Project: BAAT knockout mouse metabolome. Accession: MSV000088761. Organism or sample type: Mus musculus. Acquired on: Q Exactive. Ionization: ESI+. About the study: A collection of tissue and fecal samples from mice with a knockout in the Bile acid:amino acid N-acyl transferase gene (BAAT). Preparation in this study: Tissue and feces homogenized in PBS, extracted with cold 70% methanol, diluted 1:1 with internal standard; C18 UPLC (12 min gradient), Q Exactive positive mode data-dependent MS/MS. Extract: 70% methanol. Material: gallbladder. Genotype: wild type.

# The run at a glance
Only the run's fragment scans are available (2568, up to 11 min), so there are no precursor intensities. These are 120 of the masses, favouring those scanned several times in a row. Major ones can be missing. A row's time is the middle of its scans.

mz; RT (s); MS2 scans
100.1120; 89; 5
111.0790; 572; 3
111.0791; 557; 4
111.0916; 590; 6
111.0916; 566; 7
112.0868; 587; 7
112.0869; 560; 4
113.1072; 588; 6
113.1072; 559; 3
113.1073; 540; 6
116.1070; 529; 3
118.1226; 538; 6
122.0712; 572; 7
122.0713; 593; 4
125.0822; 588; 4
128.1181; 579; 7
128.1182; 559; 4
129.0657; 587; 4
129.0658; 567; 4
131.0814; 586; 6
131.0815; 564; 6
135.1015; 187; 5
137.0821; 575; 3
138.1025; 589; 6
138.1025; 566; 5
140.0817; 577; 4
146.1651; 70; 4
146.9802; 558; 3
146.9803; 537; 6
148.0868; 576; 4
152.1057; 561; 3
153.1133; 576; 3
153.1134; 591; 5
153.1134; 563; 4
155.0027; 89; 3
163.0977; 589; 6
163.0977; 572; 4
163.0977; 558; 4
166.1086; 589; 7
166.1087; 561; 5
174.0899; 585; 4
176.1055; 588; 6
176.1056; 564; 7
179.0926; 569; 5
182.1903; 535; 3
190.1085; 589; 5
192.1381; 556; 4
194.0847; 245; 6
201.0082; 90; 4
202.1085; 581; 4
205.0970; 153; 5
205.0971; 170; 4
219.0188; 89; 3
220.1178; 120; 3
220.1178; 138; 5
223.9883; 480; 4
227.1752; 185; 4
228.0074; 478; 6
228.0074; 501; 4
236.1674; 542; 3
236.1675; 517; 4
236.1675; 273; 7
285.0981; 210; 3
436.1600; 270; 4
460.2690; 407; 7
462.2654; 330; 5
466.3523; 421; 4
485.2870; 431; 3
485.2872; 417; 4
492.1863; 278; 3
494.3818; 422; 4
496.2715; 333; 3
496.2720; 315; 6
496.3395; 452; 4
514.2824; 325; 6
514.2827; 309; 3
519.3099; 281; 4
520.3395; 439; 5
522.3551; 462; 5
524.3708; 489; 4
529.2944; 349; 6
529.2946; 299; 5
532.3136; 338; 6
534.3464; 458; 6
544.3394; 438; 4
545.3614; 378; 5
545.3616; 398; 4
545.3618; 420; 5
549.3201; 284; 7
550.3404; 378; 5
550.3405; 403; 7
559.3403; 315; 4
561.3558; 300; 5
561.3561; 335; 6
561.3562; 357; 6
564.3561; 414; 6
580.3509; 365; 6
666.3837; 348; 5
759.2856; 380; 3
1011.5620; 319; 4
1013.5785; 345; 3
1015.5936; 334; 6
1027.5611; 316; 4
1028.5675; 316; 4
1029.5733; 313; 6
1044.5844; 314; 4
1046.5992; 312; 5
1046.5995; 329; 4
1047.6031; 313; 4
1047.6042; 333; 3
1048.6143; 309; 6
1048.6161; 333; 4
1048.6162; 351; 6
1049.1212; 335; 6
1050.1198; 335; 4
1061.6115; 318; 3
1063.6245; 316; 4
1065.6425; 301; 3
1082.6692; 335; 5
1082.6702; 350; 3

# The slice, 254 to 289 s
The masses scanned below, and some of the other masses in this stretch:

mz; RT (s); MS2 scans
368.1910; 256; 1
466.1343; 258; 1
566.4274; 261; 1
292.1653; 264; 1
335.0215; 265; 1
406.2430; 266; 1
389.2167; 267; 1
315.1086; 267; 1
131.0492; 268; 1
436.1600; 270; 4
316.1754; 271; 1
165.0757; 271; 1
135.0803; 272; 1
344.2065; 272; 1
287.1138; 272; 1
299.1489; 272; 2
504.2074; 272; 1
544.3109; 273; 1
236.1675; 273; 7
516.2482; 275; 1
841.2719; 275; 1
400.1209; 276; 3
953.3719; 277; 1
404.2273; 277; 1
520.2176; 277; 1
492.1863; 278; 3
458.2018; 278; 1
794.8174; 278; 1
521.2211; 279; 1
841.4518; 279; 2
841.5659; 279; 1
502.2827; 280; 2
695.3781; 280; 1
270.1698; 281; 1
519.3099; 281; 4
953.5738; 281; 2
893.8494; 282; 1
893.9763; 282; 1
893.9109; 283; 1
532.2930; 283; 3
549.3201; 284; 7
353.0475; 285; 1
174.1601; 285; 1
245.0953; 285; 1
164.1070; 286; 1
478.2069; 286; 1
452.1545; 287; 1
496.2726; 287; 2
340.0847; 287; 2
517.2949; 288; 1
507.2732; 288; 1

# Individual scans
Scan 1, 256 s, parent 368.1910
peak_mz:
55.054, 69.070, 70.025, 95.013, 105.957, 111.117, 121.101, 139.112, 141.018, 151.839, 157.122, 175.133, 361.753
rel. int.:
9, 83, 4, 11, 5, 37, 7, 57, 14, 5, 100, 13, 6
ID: Likely formula C15H26O9 ([M+NH4]+, ion C15H30NO9+). Estimated probability 0.98.
Peaks:
55.054 C4H7+
69.070 C5H9+
95.013 C5H3O2+
111.117 C8H15+
121.101 C9H13+
139.112 C9H15O+
141.018 C6H5O4+
157.122 C9H17O2+
175.133 C9H19O3+

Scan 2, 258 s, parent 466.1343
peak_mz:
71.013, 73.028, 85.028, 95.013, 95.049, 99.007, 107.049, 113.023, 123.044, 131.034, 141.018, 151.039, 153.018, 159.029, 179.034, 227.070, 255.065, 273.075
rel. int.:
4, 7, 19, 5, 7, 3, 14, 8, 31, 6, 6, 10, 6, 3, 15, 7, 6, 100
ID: Likely formula C21H20O11 ([M+NH4]+, ion C21H24NO11+). Estimated probability 1.00.
Peaks:
73.028 C3H5O2+
85.028 C4H5O2+
95.013 C5H3O2+
95.049 C6H7O+
107.049 C7H7O+
113.023 C5H5O3+
123.044 C7H7O2+
131.034 C5H7O4+
141.018 C6H5O4+
151.039 C8H7O3+
153.018 C7H5O4+
179.034 C9H7O4+
227.070 C14H11O3+
255.065 C15H11O4+
273.075 C15H13O5+

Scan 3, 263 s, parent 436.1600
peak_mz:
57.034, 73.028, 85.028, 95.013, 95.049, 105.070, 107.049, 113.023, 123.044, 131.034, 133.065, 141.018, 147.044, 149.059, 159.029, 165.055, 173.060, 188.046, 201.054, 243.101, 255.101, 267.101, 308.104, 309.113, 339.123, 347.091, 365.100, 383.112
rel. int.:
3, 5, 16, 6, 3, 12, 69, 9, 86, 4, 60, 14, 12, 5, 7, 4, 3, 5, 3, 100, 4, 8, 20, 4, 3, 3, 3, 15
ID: Likely formula C21H22O9 ([M+NH4]+, ion C21H26NO9+). Estimated probability 0.98. Likely class: Isoflavonoids.
Peaks:
73.028 C3H5O2+
85.028 C4H5O2+
95.013 C5H3O2+
105.070 C8H9+
107.049 C7H7O+
113.023 C5H5O3+
123.044 C7H7O2+
131.034 C5H7O4+
133.065 C9H9O+
141.018 C6H5O4+
147.044 C9H7O2+
149.059 C9H9O2+
159.029 C6H7O5+
243.101 C15H15O3+
267.101 C17H15O3+
308.104 C19H16O4+•
383.112 C21H19O7+ (loss of 2 H2O + NH3)
Structure candidates for C21H22O9 [M+NH4]+, most likely first:
27% Equol 7-O-glucuronide, O=C(O)C1OC(Oc2ccc3c(c2)OCC(c2ccc(O)cc2)C3)C(O)C(O)C1O
9% Equol 4'-O-glucuronide, O=C(O)C1OC(Oc2ccc(C3COc4cc(O)ccc4C3)cc2)C(O)C(O)C1O
64% something else

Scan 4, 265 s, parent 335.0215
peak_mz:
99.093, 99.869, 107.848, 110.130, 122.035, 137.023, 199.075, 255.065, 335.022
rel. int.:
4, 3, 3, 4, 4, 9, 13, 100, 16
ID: Likely formula C15H10O7S ([M+H]+, ion C15H11O7S+). Estimated probability 0.97. Likely class: Isoflavonoids.
Peaks:
137.023 C7H5O3+
199.075 C13H11O2+
255.065 C15H11O4+ (loss of SO3)
335.022 precursor
Structure candidates for C15H10O7S [M+H]+, most likely first:
19% [3-(4-hydroxyphenyl)-4-oxochromen-7-yl] hydrogen sulfate, O=c1c(-c2ccc(O)cc2)coc2cc(OS(=O)(=O)O)ccc12
12% Daidzein 4'-sulfate, O=c1c(-c2ccc(OS(=O)(=O)O)cc2)coc2cc(O)ccc12
69% something else

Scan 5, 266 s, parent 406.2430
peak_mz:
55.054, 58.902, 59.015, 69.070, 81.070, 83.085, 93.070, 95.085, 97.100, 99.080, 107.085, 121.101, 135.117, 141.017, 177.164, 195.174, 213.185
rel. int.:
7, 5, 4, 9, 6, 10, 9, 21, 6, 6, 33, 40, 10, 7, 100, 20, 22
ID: Likely formula C19H32O8 ([M+NH4]+, ion C19H36NO8+). Estimated probability 0.85.
Peaks:
55.054 C4H7+
69.070 C5H9+
81.070 C6H9+
83.085 C6H11+
93.070 C7H9+
95.085 C7H11+
97.100 C7H13+
99.080 C6H11O+
107.085 C8H11+
121.101 C9H13+
135.117 C10H15+
141.017 C6H5O4+
177.164 C13H21+
195.174 C13H23O+
213.185 C13H25O2+

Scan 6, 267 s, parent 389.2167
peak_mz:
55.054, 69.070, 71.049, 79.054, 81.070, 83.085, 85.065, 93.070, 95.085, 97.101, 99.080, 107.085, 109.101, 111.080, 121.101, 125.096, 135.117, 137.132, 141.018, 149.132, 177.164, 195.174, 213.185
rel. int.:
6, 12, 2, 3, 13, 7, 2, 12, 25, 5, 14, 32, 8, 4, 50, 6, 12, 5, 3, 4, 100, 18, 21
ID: Appears at about the same time as scan 5, and the two masses fit one molecule, C19H32O8, as [M+NH4]+ there and [M+H]+ here. That would make the ion C19H33O8+.
Peaks:
55.054 C4H7+
69.070 C5H9+
81.070 C6H9+
83.085 C6H11+
93.070 C7H9+
95.085 C7H11+
97.101 C7H13+
99.080 C6H11O+
107.085 C8H11+
109.101 C8H13+
111.080 C7H11O+
121.101 C9H13+
125.096 C8H13O+
135.117 C10H15+
137.132 C10H17+
177.164 C13H21+
195.174 C13H23O+
213.185 C13H25O2+

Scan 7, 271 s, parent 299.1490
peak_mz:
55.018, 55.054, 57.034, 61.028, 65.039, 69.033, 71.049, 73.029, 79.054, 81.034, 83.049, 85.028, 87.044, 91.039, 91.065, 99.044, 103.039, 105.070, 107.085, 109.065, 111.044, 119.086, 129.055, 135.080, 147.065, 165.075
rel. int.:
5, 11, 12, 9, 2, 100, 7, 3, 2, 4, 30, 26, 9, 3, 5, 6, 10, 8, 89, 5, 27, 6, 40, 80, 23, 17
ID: Likely formula C15H22O6 ([M+H]+, ion C15H23O6+). Estimated probability 0.98.
Peaks:
55.018 C3H3O+
55.054 C4H7+
57.034 C3H5O+
61.028 C2H5O2+
69.033 C4H5O+
71.049 C4H7O+
81.034 C5H5O+
83.049 C5H7O+
85.028 C4H5O2+
87.044 C4H7O2+
99.044 C5H7O2+
103.039 C4H7O3+
105.070 C8H9+
107.085 C8H11+
109.065 C7H9O+
111.044 C6H7O2+
119.086 C9H11+
129.055 C6H9O3+
135.080 C9H11O+
147.065 C6H11O4+
165.075 C6H13O5+
Structure candidates for C15H22O6 [M+H]+, most likely first:
14% Cc1ccc(C2OCC(O)C(C(O)C(O)CO)O2)cc1C
11% Cc1ccc(C2OC(CO)C(O)C(C(O)CO)O2)cc1C
5% Cc1ccc(C2OCC(O)C(C(O)C(O)CO)O2)c(C)c1
70% something else

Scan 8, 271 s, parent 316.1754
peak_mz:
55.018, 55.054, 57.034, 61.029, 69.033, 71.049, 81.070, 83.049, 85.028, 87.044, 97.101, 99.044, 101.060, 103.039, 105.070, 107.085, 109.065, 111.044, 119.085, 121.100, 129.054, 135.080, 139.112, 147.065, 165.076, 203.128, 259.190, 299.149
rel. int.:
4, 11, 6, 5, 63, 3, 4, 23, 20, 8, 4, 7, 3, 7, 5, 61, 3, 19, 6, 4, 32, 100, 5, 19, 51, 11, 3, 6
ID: Elutes with scan 7, and together they fit one molecule, C15H22O6, as [M+H]+ there and [M+NH4]+ here. That would make the ion C15H26NO6+.
Peaks:
55.054 C4H7+
57.034 C3H5O+
61.029 C2H5O2+
69.033 C4H5O+
81.070 C6H9+
83.049 C5H7O+
85.028 C4H5O2+
87.044 C4H7O2+
99.044 C5H7O2+
103.039 C4H7O3+
105.070 C8H9+
107.085 C8H11+
111.044 C6H7O2+
119.085 C9H11+
121.100 C9H13+
129.054 C6H9O3+
135.080 C9H11O+
139.112 C9H15O+
147.065 C6H11O4+
165.076 C6H13O5+
203.128 C10H19O4+
299.149 C15H23O6+ (loss of NH3)

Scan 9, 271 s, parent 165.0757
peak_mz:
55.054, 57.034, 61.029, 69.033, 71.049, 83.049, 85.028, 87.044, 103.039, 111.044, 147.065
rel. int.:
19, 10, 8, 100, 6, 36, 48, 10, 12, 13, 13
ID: Composition C6H13O5+; not identified further. Estimated probability 1.00. Likely class: Organooxygen compounds.
Peaks:
55.054 C4H7+
57.034 C3H5O+
61.029 C2H5O2+
69.033 C4H5O+
71.049 C4H7O+ (loss of C2H6O4)
83.049 C5H7O+
85.028 C4H5O2+
87.044 C4H7O2+ (loss of C2H6O3)
103.039 C4H7O3+ (loss of C2H6O2)
111.044 C6H7O2+ (loss of 3 H2O)
147.065 C6H11O4+ (loss of H2O)

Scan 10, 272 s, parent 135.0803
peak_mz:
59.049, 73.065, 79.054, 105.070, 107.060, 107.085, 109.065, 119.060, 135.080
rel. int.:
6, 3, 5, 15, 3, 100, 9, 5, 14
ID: Composition C9H11O+; not identified further. Estimated probability 1.00. Likely class: Benzene and substituted derivatives.
Peaks:
59.049 C3H7O+ (loss of C6H4)
79.054 C6H7+ (loss of C3H4O)
105.070 C8H9+ (loss of CH2O)
107.085 C8H11+ (loss of CO)
109.065 C7H9O+ (loss of C2H2)
135.080 precursor

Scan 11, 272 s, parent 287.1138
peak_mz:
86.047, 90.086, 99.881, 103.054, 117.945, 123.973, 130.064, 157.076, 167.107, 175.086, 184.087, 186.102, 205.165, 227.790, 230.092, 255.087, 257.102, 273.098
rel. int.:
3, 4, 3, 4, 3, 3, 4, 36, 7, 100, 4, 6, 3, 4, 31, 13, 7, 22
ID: Likely formula C14H14N4O3 ([M+H]+, ion C14H15N4O3+). Estimated probability 0.94. Likely class: Pteridines and derivatives.
Peaks:
103.054 C8H7+
130.064 C9H8N+
157.076 C10H9N2+
175.086 C10H11N2O+
186.102 C11H12N3+
230.092 C12H12N3O2+ (loss of C2H3NO)
255.087 C13H11N4O2+ (loss of CH4O)
257.102 C13H13N4O2+ (loss of CH2O)
273.098 C13H13N4O3+ (loss of CH2)
Structure candidates for C14H14N4O3 [M+H]+, most likely first:
32% 10-(methoxymethyl)-7,8-dimethylbenzo[g]pteridine-2,4-dione, COCn1c2nc(=O)[nH]c(=O)c-2nc2cc(C)c(C)cc21
8% 10-(2-hydroxyethyl)-7,8-dimethylbenzo[g]pteridine-2,4-dione, Cc1cc2nc3c(=O)[nH]c(=O)nc-3n(CCO)c2cc1C
4% COCn1c(=O)nc(O)c2nc3cc(C)c(C)cc3nc21 (in silico)
3% Cc1cc2c(cc1C)[n+]([O-])c1c(=O)n(C)c(=O)nc-1n2C
53% something else

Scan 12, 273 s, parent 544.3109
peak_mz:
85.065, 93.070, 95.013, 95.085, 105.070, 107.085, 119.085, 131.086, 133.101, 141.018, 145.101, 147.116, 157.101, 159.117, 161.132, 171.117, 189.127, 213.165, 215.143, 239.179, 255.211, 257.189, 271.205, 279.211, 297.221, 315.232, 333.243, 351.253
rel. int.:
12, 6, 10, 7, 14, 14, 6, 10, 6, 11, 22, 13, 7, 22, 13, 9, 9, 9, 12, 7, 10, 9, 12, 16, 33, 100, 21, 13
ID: Likely formula C27H42O10 ([M+NH4]+, ion C27H46NO10+). Estimated probability 0.96. Likely class: Steroids and steroid derivatives.
Peaks:
85.065 C5H9O+
93.070 C7H9+
95.013 C5H3O2+
95.085 C7H11+
105.070 C8H9+
107.085 C8H11+
119.085 C9H11+
131.086 C10H11+
133.101 C10H13+
141.018 C6H5O4+
145.101 C11H13+
147.116 C11H15+
157.101 C12H13+
159.117 C12H15+
161.132 C12H17+
171.117 C13H15+
189.127 C13H17O+
213.165 C16H21+
215.143 C15H19O+
239.179 C18H23+
255.211 C19H27+
271.205 C19H27O+
279.211 C21H27+
297.221 C21H29O+
315.232 C21H31O2+
333.243 C21H33O3+
351.253 C21H35O4+

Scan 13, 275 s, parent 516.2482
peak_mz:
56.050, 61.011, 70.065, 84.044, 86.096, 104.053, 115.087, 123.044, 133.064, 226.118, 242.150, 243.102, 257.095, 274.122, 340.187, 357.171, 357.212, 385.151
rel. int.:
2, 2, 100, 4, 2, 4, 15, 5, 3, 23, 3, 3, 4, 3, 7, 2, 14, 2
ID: Small ions: 115.087 C5H11N2O+, 70.065 C4H8N+. Ranked ion formulas (unconfirmed): C22H38N5O7S+ 0.24. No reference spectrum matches.

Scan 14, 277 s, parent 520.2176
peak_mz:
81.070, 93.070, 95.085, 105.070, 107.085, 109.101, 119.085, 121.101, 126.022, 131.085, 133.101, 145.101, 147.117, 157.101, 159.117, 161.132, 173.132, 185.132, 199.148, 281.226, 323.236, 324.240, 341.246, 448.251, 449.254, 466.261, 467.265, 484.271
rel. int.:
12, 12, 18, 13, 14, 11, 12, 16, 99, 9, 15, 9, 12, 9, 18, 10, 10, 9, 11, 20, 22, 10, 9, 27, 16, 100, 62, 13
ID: Best ion formula, uncertain: C26H34NO10+. This ion alone may not settle the call. Some main peaks are unassigned, so the spectrum may be mixed.

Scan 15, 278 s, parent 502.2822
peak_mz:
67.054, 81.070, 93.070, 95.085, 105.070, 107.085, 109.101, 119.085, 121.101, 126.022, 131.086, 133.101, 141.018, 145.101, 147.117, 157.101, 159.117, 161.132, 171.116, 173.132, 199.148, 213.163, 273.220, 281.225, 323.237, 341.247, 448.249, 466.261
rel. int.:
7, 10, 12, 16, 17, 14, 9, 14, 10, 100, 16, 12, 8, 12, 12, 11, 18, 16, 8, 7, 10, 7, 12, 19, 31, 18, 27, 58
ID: Level 3: related to the [M+H]+ ion of Taurodeoxycholic acid, CC(CCC(=O)NCCS(=O)(=O)O)C1CCC2C3CCC4CC(O)CCC4(C)C3CC(O)C12C, with +O -CH2 (+1.9793 Da). So [M+H]+ of C25H43NO7S. The formula is firmer than the structure.
Peaks:
67.054 C5H7+
81.070 C6H9+
93.070 C7H9+
95.085 C7H11+
105.070 C8H9+
107.085 C8H11+
109.101 C8H13+
119.085 C9H11+
121.101 C9H13+
126.022 C2H8NO3S+
131.086 C10H11+
133.101 C10H13+
145.101 C11H13+
147.117 C11H15+
157.101 C12H13+
159.117 C12H15+
161.132 C12H17+
171.116 C13H15+
173.132 C13H17+
199.148 C15H19+
213.163 C16H21+
323.237 C23H31O+
341.247 C23H33O2+
466.261 C25H40NO5S+ (loss of 2 H2O)

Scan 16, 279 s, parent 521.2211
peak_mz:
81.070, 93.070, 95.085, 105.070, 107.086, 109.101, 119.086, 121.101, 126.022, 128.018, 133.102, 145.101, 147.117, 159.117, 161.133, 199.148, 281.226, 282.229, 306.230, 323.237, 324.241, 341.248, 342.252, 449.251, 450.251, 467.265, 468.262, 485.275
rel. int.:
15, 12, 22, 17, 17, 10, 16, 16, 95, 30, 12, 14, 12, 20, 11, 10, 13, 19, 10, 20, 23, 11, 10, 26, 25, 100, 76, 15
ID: Small ions: 161.133 C12H17+, 159.117 C12H15+, 147.117 C11H15+, 145.101 C11H13+, 133.102 C10H13+, 121.101 C9H13+, 119.086 C9H11+, 109.101 C8H13+, 107.086 C8H11+, 105.070 C8H9+, 95.085 C7H11+, 93.070 C7H9+, 81.070 C6H9+. No confident formula. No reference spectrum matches.

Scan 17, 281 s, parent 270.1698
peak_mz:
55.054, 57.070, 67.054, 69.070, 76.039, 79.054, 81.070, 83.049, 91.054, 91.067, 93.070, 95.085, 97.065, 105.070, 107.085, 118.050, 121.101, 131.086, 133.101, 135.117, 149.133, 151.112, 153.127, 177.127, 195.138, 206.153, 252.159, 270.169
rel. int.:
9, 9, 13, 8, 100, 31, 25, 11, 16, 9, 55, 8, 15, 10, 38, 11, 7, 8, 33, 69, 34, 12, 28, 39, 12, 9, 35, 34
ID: Likely formula C14H23NO4 ([M+H]+, ion C14H24NO4+). Estimated probability 0.71. Likely class: Carboxylic acids and derivatives.
Peaks:
55.054 C4H7+
57.070 C4H9+
67.054 C5H7+
69.070 C5H9+
76.039 C2H6NO2+
79.054 C6H7+
81.070 C6H9+
83.049 C5H7O+
91.054 C7H7+
93.070 C7H9+
95.085 C7H11+
97.065 C6H9O+
105.070 C8H9+
107.085 C8H11+
118.050 C4H8NO3+
121.101 C9H13+
131.086 C10H11+
133.101 C10H13+
135.117 C10H15+
149.133 C11H17+
151.112 C10H15O+
153.127 C10H17O+
177.127 C12H17O+ (loss of C2H7NO3)
195.138 C12H19O2+ (loss of C2H5NO2)
206.153 C13H20NO+ (loss of CH2O2 + H2O)
252.159 C14H22NO3+ (loss of H2O)
270.169 precursor
Structure candidates for C14H23NO4 [M+H]+, most likely first:
12% CCCCCC1C(=O)CCC1CC(=O)NCC(=O)O (in silico)
88% something else

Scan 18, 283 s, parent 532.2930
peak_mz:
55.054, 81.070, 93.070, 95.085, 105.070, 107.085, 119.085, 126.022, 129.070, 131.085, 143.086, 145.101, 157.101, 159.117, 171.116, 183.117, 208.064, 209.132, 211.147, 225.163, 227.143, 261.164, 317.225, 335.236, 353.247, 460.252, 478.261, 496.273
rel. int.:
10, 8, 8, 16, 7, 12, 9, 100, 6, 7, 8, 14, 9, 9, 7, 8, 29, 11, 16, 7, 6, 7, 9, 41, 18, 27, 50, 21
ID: Likely formula C26H45NO8S ([M+H]+, ion C26H46NO8S+). Estimated probability 0.89. Likely class: Steroids and steroid derivatives.
Peaks:
55.054 C4H7+
81.070 C6H9+
93.070 C7H9+
95.085 C7H11+
105.070 C8H9+
107.085 C8H11+
119.085 C9H11+
126.022 C2H8NO3S+
129.070 C10H9+
131.085 C10H11+
143.086 C11H11+
145.101 C11H13+
157.101 C12H13+
159.117 C12H15+
171.116 C13H15+
183.117 C14H15+
208.064 C7H14NO4S+
209.132 C16H17+
211.147 C16H19+
225.163 C17H21+
227.143 C16H19O+
261.164 C20H21+
317.225 C24H29+
335.236 C24H31O+
353.247 C24H33O2+
460.252 C26H38NO4S+
478.261 C26H40NO5S+ (loss of 3 H2O)
496.273 C26H42NO6S+ (loss of 2 H2O)
Structure candidates for C26H45NO8S [M+H]+, most likely first:
4% CC(CCC(=O)NCCS(=O)(=O)O)C1CCC2(O)C3C(O)CC4CC(O)CC(O)C4(C)C3CCC12C
3% CC(CCC(=O)NCCS(=O)(=O)O)C1CCC2C3C(O)C(O)C4CC(O)CCC4(C)C3CC(O)C12C (in silico)
3% CC(CCC(=O)NCCS(=O)(=O)O)C1C(O)CC2C3C(O)C(O)C4CC(O)CCC4(C)C3CCC21C (in silico)
90% something else

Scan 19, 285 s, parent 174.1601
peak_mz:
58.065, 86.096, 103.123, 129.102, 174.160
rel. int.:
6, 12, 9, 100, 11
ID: Composition C8H20N3O+; not identified further. Estimated probability 1.00.
Peaks:
58.065 C3H8N+
86.096 C5H12N+ (loss of C3H8N2O)
103.123 C5H15N2+ (loss of C3H5NO)
129.102 C6H13N2O+ (loss of C2H7N)
174.160 precursor
Structure candidates for C8H19N3O [M+H]+, most likely first:
20% 1-[3-(dimethylamino)propyl]-3-ethylurea, CCNC(=O)NCCCN(C)C
80% something else

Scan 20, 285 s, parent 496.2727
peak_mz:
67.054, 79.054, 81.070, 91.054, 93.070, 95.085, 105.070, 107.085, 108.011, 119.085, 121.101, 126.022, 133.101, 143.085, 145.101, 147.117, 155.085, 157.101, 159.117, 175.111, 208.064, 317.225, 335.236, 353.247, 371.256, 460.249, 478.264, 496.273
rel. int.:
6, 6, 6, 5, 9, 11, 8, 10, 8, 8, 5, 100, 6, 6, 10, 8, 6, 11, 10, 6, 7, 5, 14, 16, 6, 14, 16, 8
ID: Elutes with scan 18, and the two masses fit one molecule, C26H45NO8S, as [M+H]+ there and [M+H-2H2O]+ here. The ion is then C26H42NO6S+.
Peaks:
67.054 C5H7+
79.054 C6H7+
81.070 C6H9+
91.054 C7H7+
93.070 C7H9+
95.085 C7H11+
105.070 C8H9+
107.085 C8H11+
108.011 C2H6NO2S+
119.085 C9H11+
121.101 C9H13+
126.022 C2H8NO3S+
133.101 C10H13+
143.085 C11H11+
145.101 C11H13+
147.117 C11H15+
155.085 C12H11+
157.101 C12H13+
159.117 C12H15+
175.111 C12H15O+
208.064 C7H14NO4S+
335.236 C24H31O+
353.247 C24H33O2+
371.256 C24H35O3+
496.273 precursor

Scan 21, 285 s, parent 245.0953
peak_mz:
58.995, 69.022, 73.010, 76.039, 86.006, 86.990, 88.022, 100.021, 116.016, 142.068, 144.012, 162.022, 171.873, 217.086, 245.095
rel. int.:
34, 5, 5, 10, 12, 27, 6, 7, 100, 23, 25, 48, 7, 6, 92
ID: Best ion formula, uncertain: C10H17N2O3S+. Estimated probability 0.59.
Peaks:
58.995 C2H3S+
73.010 C3H5S+
76.039 C2H6NO2+
86.006 C3H4NS+
86.990 C3H3OS+
88.022 C3H6NS+
100.021 C4H6NS+
116.016 C4H6NOS+
142.068 C7H12NS+
144.012 C5H6NO2S+
162.022 C5H8NO3S+ (loss of C5H9N)
245.095 precursor
Structure candidates for C10H16N2O3S [M+H]+, most likely first:
11% CCC(C)C1=NC(C(=O)NCC(=O)O)CS1 (in silico)
89% something else

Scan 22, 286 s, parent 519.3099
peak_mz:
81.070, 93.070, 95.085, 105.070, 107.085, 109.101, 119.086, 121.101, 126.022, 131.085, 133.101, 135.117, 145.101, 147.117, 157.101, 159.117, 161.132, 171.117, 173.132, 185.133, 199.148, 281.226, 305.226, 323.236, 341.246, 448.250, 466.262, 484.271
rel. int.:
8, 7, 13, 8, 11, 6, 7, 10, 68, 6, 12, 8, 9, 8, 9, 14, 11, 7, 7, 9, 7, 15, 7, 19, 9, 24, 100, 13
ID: Elutes with scan 15, and the two masses fit one molecule, C25H43NO7S, as [M+H]+ there and [M+NH4]+ here. The ion is then C25H47N2O7S+.
Peaks:
81.070 C6H9+
93.070 C7H9+
95.085 C7H11+
105.070 C8H9+
107.085 C8H11+
109.101 C8H13+
119.086 C9H11+
121.101 C9H13+
126.022 C2H8NO3S+
131.085 C10H11+
133.101 C10H13+
135.117 C10H15+
145.101 C11H13+
147.117 C11H15+
159.117 C12H15+
161.132 C12H17+
171.117 C13H15+
173.132 C13H17+
185.133 C14H17+
199.148 C15H19+
448.250 C25H38NO4S+
466.262 C25H40NO5S+ (loss of 2 H2O + NH3)
484.271 C25H42NO6S+ (loss of H2O + NH3)

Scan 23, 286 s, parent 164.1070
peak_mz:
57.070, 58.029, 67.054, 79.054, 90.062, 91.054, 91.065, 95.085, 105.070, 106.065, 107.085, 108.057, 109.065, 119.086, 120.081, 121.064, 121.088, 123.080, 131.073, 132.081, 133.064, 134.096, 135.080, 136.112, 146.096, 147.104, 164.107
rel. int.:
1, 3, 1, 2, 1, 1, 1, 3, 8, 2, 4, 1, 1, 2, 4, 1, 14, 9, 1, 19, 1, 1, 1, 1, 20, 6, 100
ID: Composition C10H14NO+; not identified further. Estimated probability 1.00. Likely class: Benzene and substituted derivatives.
Peaks:
58.029 C2H4NO+
79.054 C6H7+ (loss of C4H7NO)
91.054 C7H7+ (loss of C3H7NO)
95.085 C7H11+ (loss of C3H3NO)
105.070 C8H9+ (loss of C2H5NO)
106.065 C7H8N+ (loss of C3H6O)
107.085 C8H11+ (loss of C2H3NO)
119.086 C9H11+ (loss of CH3NO)
120.081 C8H10N+ (loss of C2H4O)
121.088 C8H11N+•
123.080 C8H11O+ (loss of C2H3N)
132.081 C9H10N+ (loss of CH4O)
146.096 C10H12N+ (loss of H2O)
147.104 C10H13N+•
164.107 precursor

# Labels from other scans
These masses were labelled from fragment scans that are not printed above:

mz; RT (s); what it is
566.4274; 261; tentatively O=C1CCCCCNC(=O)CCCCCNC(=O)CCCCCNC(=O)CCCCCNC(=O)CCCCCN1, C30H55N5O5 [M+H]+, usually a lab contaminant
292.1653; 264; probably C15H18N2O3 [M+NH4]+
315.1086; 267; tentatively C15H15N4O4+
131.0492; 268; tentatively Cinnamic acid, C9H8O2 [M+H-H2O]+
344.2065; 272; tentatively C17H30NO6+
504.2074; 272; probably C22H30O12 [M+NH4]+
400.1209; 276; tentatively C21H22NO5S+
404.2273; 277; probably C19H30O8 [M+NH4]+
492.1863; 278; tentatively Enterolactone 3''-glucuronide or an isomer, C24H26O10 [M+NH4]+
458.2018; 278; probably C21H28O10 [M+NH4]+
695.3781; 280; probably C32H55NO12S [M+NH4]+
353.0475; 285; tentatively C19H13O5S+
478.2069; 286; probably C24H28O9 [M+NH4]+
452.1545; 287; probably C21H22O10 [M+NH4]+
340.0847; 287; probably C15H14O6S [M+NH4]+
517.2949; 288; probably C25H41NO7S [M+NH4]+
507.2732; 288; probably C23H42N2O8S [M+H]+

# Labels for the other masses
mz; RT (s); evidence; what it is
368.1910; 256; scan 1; probably C15H26O9 [M+NH4]+
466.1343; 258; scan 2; probably C21H20O11 [M+NH4]+
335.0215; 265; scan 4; probably C15H10O7S [M+H]+
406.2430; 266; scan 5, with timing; probably [M+NH4]+ of the molecule that gives 389.2167 (C19H32O8)
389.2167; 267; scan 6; probably C19H32O8 [M+H]+
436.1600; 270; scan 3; probably C21H22O9 [M+NH4]+
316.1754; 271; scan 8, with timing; probably [M+NH4]+ of the molecule that gives 299.1489 (C15H22O6)
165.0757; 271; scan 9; C6H13O5+
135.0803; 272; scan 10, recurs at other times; C9H11O+ (perhaps background, or a peak's tail)
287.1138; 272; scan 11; probably C14H14N4O3 [M+H]+
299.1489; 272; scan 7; probably C15H22O6 [M+H]+
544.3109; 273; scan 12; probably C27H42O10 [M+NH4]+
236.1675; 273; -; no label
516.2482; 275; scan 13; no label
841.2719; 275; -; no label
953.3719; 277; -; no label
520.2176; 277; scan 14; tentatively C26H34NO10+ (the spectrum may be mixed)
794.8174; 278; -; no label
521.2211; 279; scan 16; no label
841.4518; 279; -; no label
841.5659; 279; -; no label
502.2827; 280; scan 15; probably C25H43NO7S [M+H]+
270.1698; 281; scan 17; probably C14H23NO4 [M+H]+
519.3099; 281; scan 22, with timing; probably [M+NH4]+ of the molecule that gives 502.2827 (C25H43NO7S)
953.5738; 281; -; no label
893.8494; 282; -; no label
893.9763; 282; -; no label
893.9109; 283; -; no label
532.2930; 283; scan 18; probably C26H45NO8S [M+H]+
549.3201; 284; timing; probably [M+NH4]+ of the molecule that gives 532.2930 (C26H45NO8S)
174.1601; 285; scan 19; C8H20N3O+
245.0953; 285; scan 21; tentatively C10H17N2O3S+
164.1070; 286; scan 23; C10H14NO+
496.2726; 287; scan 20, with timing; probably [M+H-2H2O]+ of the molecule that gives 532.2930 (C26H45NO8S)

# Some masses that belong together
- At 267 s, 2 masses probably come from one molecule, C19H32O8: 389.2167 [M+H]+ and 406.2430 [M+NH4]+.
- At 272 s, 2 masses probably come from one molecule, C15H22O6: 299.1489 [M+H]+ and 316.1754 [M+NH4]+.
- At 280 s, 2 masses probably come from one molecule, C25H43NO7S: 502.2827 [M+H]+ and 519.3099 [M+NH4]+.
- At 283 s, 3 masses probably come from one molecule, C26H45NO8S: 532.2930 [M+H]+, 549.3201 [M+NH4]+ and 496.2726 [M+H-2H2O]+.